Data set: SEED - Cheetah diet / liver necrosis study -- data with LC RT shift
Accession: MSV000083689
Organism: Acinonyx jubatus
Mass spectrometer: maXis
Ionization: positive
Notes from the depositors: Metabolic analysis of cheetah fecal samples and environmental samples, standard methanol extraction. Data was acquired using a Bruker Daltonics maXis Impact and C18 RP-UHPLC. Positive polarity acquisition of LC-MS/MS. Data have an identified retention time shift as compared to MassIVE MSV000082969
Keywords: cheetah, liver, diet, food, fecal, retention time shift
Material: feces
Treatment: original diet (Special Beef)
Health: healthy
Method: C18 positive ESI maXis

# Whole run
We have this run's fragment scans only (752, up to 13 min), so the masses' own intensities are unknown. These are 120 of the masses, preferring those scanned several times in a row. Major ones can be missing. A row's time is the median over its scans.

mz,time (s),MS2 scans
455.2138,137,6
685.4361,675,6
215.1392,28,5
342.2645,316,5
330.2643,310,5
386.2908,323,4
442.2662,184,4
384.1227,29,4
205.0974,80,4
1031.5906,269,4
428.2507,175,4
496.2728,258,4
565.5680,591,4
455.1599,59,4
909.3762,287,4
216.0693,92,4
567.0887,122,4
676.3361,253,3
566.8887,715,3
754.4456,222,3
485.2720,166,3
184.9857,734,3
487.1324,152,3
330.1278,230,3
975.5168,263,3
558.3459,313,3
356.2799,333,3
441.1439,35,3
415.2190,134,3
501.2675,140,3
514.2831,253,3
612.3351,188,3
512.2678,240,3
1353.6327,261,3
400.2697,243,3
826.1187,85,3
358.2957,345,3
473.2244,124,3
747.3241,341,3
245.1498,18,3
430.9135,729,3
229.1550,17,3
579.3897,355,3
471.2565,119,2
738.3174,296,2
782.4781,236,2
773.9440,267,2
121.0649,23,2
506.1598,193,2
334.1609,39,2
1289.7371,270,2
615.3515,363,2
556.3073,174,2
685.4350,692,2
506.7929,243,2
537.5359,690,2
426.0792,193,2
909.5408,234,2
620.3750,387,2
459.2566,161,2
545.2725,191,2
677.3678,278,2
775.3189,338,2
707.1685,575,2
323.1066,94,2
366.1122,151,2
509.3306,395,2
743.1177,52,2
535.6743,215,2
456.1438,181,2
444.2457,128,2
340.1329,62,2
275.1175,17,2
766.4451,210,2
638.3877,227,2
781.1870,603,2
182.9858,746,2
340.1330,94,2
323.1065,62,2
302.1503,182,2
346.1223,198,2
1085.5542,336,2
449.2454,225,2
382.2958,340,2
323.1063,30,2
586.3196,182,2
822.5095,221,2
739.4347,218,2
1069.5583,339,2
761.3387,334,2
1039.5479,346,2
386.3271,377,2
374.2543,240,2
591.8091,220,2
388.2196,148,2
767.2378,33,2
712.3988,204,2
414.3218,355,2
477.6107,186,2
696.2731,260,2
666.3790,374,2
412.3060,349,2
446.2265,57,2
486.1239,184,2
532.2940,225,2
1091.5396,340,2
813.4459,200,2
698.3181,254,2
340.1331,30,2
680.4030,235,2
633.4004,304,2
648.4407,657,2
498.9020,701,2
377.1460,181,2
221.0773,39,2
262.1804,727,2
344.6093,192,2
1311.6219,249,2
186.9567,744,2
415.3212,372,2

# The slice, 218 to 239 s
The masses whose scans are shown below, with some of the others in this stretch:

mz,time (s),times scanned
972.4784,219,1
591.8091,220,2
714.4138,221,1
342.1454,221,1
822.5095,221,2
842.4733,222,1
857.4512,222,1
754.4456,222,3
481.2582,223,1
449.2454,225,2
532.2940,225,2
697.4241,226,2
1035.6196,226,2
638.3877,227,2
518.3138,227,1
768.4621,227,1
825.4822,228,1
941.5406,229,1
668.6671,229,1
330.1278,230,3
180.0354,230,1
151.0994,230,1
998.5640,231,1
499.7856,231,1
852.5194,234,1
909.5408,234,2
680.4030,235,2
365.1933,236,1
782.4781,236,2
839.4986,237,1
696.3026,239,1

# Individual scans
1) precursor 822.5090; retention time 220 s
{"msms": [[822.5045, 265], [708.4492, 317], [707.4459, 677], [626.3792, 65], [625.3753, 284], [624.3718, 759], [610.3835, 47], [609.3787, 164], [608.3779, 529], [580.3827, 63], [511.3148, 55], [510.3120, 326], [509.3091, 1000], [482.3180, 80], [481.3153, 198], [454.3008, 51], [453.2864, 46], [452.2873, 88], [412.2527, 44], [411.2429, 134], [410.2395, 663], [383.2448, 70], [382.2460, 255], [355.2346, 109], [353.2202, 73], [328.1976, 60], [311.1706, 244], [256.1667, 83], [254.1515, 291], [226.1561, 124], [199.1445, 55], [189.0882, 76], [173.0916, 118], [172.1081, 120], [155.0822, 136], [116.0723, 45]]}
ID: Fragments with one fitting formula: 172.1081 C7H14N3O2+, 155.0822 C7H11N2O2+.

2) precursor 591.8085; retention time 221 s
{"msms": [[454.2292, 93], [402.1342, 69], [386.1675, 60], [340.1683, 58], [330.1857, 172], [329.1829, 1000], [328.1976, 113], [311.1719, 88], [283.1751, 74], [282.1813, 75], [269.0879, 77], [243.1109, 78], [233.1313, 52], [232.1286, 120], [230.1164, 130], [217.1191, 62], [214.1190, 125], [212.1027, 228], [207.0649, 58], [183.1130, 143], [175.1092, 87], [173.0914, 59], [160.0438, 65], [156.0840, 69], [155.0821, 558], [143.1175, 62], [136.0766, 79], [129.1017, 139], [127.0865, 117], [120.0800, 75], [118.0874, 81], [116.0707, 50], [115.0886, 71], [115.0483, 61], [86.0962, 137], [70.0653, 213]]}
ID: Fragments with one fitting formula: 155.0821 C7H11N2O2+, 127.0865 C6H11N2O+, 116.0707 C5H10NO2+, 86.0962 C5H12N+, 70.0653 C4H8N+. Often a marker: 70.0653 (proline immonium); isomers are possible.

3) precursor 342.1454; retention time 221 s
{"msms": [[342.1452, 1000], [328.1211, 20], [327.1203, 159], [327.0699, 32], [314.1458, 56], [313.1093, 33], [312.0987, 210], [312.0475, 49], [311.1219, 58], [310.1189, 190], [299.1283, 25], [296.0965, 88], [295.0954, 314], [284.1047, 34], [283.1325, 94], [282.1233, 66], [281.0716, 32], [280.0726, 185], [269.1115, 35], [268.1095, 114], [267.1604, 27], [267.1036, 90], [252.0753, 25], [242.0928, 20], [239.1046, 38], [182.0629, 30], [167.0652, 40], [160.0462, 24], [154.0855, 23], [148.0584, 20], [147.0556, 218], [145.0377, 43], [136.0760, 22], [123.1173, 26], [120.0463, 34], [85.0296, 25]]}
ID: Ion formula probably C18H20N3O4+.
Assigned peaks:
- 342.1452: C18H20N3O4+ precursor
- 312.0987: C16H14N3O4+ (C2H6 lost)
- 310.1189: C17H16N3O3+ (CH4O lost)
- 295.0954: C16H13N3O3+•
- 284.1047: C17H16O4+•
- 282.1233: C16H16N3O2+ (C2H4O2 lost)
- 280.0726: C15H10N3O3+
- 268.1095: C17H16O3+•
- 242.0928: C13H12N3O2+
- 147.0556: C8H7N2O+
- 136.0760: C8H10NO+
- 123.1173: C9H15+

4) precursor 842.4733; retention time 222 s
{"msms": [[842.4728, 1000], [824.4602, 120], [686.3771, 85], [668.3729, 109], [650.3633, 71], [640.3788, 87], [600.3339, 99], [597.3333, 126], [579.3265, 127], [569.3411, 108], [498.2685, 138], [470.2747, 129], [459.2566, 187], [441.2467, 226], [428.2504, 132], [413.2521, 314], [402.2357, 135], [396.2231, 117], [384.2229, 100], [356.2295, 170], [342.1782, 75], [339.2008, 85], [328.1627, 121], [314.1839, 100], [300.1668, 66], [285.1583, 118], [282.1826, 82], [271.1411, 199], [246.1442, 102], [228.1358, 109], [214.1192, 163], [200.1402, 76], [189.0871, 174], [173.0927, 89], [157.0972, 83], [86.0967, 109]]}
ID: Fragments with one fitting formula: 173.0927 C7H13N2O3+, 157.0972 C7H13N2O2+, 86.0967 C5H12N+. Often a marker: 86.0967 (leucine or isoleucine immonium); isomers are possible.

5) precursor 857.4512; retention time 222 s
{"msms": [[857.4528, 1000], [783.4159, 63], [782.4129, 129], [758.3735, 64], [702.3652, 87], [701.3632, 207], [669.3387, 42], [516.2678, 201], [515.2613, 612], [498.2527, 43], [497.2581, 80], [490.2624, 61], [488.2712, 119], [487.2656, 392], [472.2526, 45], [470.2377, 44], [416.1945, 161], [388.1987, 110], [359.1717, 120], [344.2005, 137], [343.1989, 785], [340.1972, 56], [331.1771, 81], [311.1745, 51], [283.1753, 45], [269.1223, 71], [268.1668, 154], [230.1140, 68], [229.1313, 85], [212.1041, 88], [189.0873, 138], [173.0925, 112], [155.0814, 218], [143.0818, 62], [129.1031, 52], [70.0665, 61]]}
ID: Fragments with one fitting formula: 173.0925 C7H13N2O3+, 155.0814 C7H11N2O2+, 143.0818 C6H11N2O2+.

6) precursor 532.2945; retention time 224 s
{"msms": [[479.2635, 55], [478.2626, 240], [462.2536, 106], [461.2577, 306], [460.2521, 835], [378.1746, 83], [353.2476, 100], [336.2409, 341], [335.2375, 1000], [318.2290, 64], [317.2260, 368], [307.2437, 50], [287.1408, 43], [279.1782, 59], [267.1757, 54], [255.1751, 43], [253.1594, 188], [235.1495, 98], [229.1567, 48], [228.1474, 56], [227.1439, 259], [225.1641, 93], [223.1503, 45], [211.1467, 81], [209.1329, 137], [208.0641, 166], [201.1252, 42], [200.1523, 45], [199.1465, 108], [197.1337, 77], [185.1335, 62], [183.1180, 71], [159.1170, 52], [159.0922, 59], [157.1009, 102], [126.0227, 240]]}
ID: C26H46NO8S+; most likely C26H45NO8S as [M+H]+. No structure assigned. Class: Steroids and steroid derivatives.
Ranked candidates for C26H45NO8S [M+H]+:
- CC(CCC(=O)NCCS(=O)(=O)O)C1CCC2(O)C3C(O)CC4CC(O)CC(O)C4(C)C3CCC12C, p=0.04
- CC(CCC(=O)NCCS(=O)(=O)O)C1CCC2C3C(O)C(O)C4CC(O)CCC4(C)C3CC(O)C12C (in silico), p=0.03
- CC(CCC(=O)NCCS(=O)(=O)O)C1CCC2C3C(O)CC4CC(O)CC(O)C4(C)C3CC(O)C12C (in silico), p=0.03
- none of these, p=0.90
Assigned peaks:
- 478.2626: C26H40NO5S+ (3 H2O lost)
- 460.2521: C26H38NO4S+
- 353.2476: C24H33O2+
- 335.2375: C24H31O+
- 317.2260: C24H29+
- 307.2437: C23H31+
- 279.1782: C17H27OS+
- 267.1757: C19H23O+
- 255.1751: C18H23O+
- 253.1594: C18H21O+
- 227.1439: C16H19O+
- 225.1641: C17H21+
- 209.1329: C16H17+
- 208.0641: C7H14NO4S+
- 197.1337: C15H17+
- 185.1335: C14H17+
- 183.1180: C14H15+
- 159.1170: C12H15+
- 157.1009: C12H13+
- 126.0227: C2H8NO3S+

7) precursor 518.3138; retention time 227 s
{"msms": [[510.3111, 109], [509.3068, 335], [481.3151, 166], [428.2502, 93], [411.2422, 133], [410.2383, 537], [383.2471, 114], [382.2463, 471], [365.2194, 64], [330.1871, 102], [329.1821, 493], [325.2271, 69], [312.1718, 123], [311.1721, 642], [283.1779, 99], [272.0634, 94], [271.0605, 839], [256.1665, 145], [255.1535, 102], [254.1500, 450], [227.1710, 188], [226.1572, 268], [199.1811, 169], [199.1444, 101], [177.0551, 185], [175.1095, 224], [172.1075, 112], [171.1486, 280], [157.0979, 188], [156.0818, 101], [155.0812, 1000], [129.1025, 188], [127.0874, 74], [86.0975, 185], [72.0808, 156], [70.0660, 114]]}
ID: Fragments with one fitting formula: 157.0979 C7H13N2O2+, 129.1025 C6H13N2O+, 127.0874 C6H11N2O+, 72.0808 C4H10N+.

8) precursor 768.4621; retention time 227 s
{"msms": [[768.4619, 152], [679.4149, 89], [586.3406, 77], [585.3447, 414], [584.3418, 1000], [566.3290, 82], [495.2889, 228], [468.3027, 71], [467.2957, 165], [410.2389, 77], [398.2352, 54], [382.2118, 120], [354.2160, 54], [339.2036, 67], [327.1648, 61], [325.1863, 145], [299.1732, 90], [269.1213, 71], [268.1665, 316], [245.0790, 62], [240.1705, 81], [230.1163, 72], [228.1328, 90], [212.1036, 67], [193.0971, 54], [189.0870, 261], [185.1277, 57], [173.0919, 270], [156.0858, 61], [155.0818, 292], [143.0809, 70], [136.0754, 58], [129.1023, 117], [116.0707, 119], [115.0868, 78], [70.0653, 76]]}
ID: Fragments with one fitting formula: 173.0919 C7H13N2O3+, 155.0818 C7H11N2O2+, 129.1023 C6H13N2O+, 116.0707 C5H10NO2+, 115.0868 C5H11N2O+, 70.0653 C4H8N+.

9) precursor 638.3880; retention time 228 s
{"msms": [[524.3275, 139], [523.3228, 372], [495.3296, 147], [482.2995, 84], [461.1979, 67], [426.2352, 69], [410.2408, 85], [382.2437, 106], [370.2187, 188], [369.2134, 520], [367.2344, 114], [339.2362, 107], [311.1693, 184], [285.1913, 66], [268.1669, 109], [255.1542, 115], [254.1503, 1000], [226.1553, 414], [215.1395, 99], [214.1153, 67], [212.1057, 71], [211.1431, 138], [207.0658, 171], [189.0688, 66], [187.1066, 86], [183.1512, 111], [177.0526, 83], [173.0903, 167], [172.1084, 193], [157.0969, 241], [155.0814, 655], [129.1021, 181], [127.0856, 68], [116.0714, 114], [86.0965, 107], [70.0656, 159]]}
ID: C30H52N7O8+; most likely C30H51N7O8 as [M+H]+. No structure assigned. Class: Polypeptides.
Assigned peaks:
- 523.3228: C25H43N6O6+
- 495.3296: C24H43N6O5+
- 426.2352: C19H32N5O6+
- 410.2408: C19H32N5O5+
- 382.2437: C17H36NO8+
- 369.2134: C17H29N4O5+
- 339.2362: C12H31N6O5+
- 268.1669: C13H22N3O3+
- 254.1503: C12H20N3O3+
- 226.1553: C11H20N3O2+
- 215.1395: C10H19N2O3+
- 211.1431: C9H17N5O+•
- 207.0658: C11H11O4+
- 177.0526: C6H5N6O+
- 172.1084: C7H14N3O2+
- 157.0969: C7H13N2O2+
- 155.0814: C7H11N2O2+
- 129.1021: C6H13N2O+
- 116.0714: C5H10NO2+
- 86.0965: C5H12N+
- 70.0656: C4H8N+

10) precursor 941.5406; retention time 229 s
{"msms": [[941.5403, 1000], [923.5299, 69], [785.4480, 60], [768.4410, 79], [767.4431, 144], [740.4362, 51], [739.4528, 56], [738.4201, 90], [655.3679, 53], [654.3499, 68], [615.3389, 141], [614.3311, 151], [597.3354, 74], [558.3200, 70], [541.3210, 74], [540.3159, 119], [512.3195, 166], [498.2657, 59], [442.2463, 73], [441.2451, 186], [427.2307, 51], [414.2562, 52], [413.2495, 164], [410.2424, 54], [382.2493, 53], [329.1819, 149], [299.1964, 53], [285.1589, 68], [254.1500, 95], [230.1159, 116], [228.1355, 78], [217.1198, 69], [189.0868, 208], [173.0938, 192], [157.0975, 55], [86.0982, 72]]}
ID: Losses from the precursor: H2O to 923.5299. Fragments with one fitting formula: 157.0975 C7H13N2O2+.

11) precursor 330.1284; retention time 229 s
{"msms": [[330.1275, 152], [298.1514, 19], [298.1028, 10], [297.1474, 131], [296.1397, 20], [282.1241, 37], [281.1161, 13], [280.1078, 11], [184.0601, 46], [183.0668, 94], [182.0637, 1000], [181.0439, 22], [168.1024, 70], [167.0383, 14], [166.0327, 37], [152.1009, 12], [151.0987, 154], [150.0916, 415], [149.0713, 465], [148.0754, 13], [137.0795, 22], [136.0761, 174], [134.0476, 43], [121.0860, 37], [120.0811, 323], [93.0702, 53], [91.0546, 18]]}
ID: [M+H]+ of Ufiprazole (C17H19N3O2S); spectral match. COc1ccc2[nH]c(SCc3ncc(C)c(OC)c3C)nc2c1. Class: Organoheterocyclic compounds / Benzimidazoles.
Assigned peaks:
- 330.1275: C17H20N3O2S+ precursor
- 297.1474: C17H19N3O2+•
- 296.1397: C17H18N3O2+ (H2S lost)
- 282.1241: C16H16N3O2+ (CH4S lost)
- 182.0637: C9H12NOS+
- 181.0439: C8H9N2OS+
- 168.1024: C9H14NO2+
- 166.0327: C8H8NOS+
- 151.0987: C9H13NO+•
- 150.0916: C9H12NO+
- 149.0713: C8H9N2O+
- 148.0754: C9H10NO+
- 136.0761: C8H10NO+
- 120.0811: C8H10N+
- 93.0702: C7H9+
- 91.0546: C7H7+

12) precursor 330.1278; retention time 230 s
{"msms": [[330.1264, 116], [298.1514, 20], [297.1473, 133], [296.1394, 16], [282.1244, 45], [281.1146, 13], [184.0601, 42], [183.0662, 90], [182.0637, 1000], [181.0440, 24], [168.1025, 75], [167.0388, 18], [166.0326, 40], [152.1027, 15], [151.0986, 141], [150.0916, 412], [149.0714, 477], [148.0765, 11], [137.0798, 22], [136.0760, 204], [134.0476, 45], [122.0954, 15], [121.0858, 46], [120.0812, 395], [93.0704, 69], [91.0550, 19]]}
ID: Level 2: Ufiprazole | C17H19N3O2S | [M+H]+ | COc1ccc2[nH]c(SCc3ncc(C)c(OC)c3C)nc2c1.
Assigned peaks:
- 330.1264: C17H20N3O2S+ precursor
- 297.1473: C17H19N3O2+•
- 296.1394: C17H18N3O2+ (H2S lost)
- 282.1244: C16H16N3O2+ (CH4S lost)
- 182.0637: C9H12NOS+
- 181.0440: C8H9N2OS+
- 168.1025: C9H14NO2+
- 166.0326: C8H8NOS+
- 151.0986: C9H13NO+•
- 150.0916: C9H12NO+
- 149.0714: C8H9N2O+
- 148.0765: C9H10NO+
- 136.0760: C8H10NO+
- 120.0812: C8H10N+
- 93.0704: C7H9+
- 91.0550: C7H7+

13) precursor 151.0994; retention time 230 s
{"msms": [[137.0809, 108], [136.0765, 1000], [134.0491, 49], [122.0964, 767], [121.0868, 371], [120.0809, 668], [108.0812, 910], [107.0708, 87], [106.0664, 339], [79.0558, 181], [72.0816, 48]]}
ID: Fragments with one fitting formula: 136.0765 C8H10NO+, 122.0964 C8H12N+, 120.0809 C8H10N+, 108.0812 C7H10N+. Often a marker: 136.0765 (tyrosine immonium), 120.0809 (phenylalanine immonium); isomers are possible.

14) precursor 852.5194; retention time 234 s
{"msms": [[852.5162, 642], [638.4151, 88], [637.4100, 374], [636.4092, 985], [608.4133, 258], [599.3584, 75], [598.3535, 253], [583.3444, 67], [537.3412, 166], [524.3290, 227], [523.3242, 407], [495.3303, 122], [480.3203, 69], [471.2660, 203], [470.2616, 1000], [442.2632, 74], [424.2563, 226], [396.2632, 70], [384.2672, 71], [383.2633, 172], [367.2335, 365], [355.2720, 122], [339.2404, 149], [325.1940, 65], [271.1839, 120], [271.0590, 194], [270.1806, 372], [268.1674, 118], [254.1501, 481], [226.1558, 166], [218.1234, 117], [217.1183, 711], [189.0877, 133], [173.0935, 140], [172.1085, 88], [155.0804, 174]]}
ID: Tentatively CC(C)CC(NC(=O)C(NC(=O)C1CCCN1C(=O)C(C)NC(=O)C(NC(=O)CNC(=O)C1CCCN1C(=O)C(N)C(C)C)C(C)C)C(C)O)C(=O)NC(C(=O)O)C(C)C or a related isomer (C40H69N9O11, [M+H]+).
Assigned peaks:
- 852.5162: C40H70N9O11+ precursor
- 524.3290: C22H46N5O9+
- 442.2632: C15H36N7O8+
- 396.2632: C20H30N9+
- 339.2404: C17H31N4O3+
- 325.1940: C9H25N8O5+
- 271.0590: C13H9N3O4+•
- 270.1806: C11H22N6O2+•
- 268.1674: C15H24O4+•
- 254.1501: C12H20N3O3+
- 226.1558: C11H20N3O2+
- 217.1183: C9H17N2O4+
- 172.1085: C7H14N3O2+
- 155.0804: C5H9N5O+•

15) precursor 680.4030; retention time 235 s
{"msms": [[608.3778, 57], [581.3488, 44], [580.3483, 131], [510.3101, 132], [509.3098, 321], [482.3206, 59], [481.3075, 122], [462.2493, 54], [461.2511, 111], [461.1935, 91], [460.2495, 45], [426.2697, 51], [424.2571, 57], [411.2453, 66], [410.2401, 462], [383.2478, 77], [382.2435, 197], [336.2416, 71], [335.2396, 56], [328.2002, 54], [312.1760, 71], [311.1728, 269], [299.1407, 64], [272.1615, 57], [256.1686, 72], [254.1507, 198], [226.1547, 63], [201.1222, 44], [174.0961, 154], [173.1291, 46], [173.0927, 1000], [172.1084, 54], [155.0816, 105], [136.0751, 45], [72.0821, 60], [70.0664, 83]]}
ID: Fragments with one fitting formula: 173.0927 C7H13N2O3+, 172.1084 C7H14N3O2+, 155.0816 C7H11N2O2+.

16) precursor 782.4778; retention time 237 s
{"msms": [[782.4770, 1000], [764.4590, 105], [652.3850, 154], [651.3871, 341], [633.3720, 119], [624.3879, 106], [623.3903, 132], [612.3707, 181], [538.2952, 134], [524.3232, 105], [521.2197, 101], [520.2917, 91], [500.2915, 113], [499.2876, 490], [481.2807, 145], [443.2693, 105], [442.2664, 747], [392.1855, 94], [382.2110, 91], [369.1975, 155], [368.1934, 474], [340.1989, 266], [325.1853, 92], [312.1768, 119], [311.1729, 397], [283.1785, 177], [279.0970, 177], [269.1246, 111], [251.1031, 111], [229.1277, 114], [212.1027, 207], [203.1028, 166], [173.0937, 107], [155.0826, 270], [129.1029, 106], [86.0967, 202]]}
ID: Fragments with one fitting formula: 129.1029 C6H13N2O+, 86.0967 C5H12N+. Often a marker: 86.0967 (leucine or isoleucine immonium); isomers are possible.

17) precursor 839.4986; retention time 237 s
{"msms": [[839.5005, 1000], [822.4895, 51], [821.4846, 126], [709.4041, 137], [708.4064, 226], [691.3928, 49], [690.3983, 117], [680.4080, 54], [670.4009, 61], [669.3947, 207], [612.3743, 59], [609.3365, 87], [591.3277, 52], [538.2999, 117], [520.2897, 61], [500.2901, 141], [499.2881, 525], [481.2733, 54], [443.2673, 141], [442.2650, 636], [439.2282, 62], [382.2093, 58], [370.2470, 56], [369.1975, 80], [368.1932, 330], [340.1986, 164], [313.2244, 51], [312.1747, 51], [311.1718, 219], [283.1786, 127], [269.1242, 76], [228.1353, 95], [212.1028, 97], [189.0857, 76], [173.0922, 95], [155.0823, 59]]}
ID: Fragments with one fitting formula: 173.0922 C7H13N2O3+, 155.0823 C7H11N2O2+.

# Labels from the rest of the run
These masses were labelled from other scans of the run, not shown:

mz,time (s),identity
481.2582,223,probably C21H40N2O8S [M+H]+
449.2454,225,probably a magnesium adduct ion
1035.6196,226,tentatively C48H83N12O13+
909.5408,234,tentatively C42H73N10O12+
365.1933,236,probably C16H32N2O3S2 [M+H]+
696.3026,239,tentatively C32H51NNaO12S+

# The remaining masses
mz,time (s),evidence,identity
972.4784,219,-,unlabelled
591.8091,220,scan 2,unlabelled
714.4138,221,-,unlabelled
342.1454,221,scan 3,tentatively C18H20N3O4+
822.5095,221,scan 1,unlabelled
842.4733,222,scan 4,unlabelled
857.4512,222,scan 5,unlabelled
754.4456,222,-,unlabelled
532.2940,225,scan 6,probably C26H45NO8S [M+H]+
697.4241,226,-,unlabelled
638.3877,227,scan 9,probably C30H51N7O8 [M+H]+
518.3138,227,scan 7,unlabelled
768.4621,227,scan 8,unlabelled
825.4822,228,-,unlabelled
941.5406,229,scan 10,unlabelled
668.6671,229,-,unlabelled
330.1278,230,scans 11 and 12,"putatively Ufiprazole, C17H19N3O2S [M+H]+"
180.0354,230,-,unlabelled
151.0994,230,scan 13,unlabelled
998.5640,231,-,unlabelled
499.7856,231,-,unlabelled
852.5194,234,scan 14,"tentatively CC(C)CC(NC(=O)C(NC(=O)C1CCCN1C(=O)C(C)NC(=O)C(NC(=O)CNC(=O)C1CCCN1C(=O)C(N)C(C)C)C(C)C)C(C)O)C(=O)NC(C(=O)O)C(C)C or an isomer, C40H69N9O11 [M+H]+"
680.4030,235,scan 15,unlabelled
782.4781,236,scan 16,unlabelled
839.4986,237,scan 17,unlabelled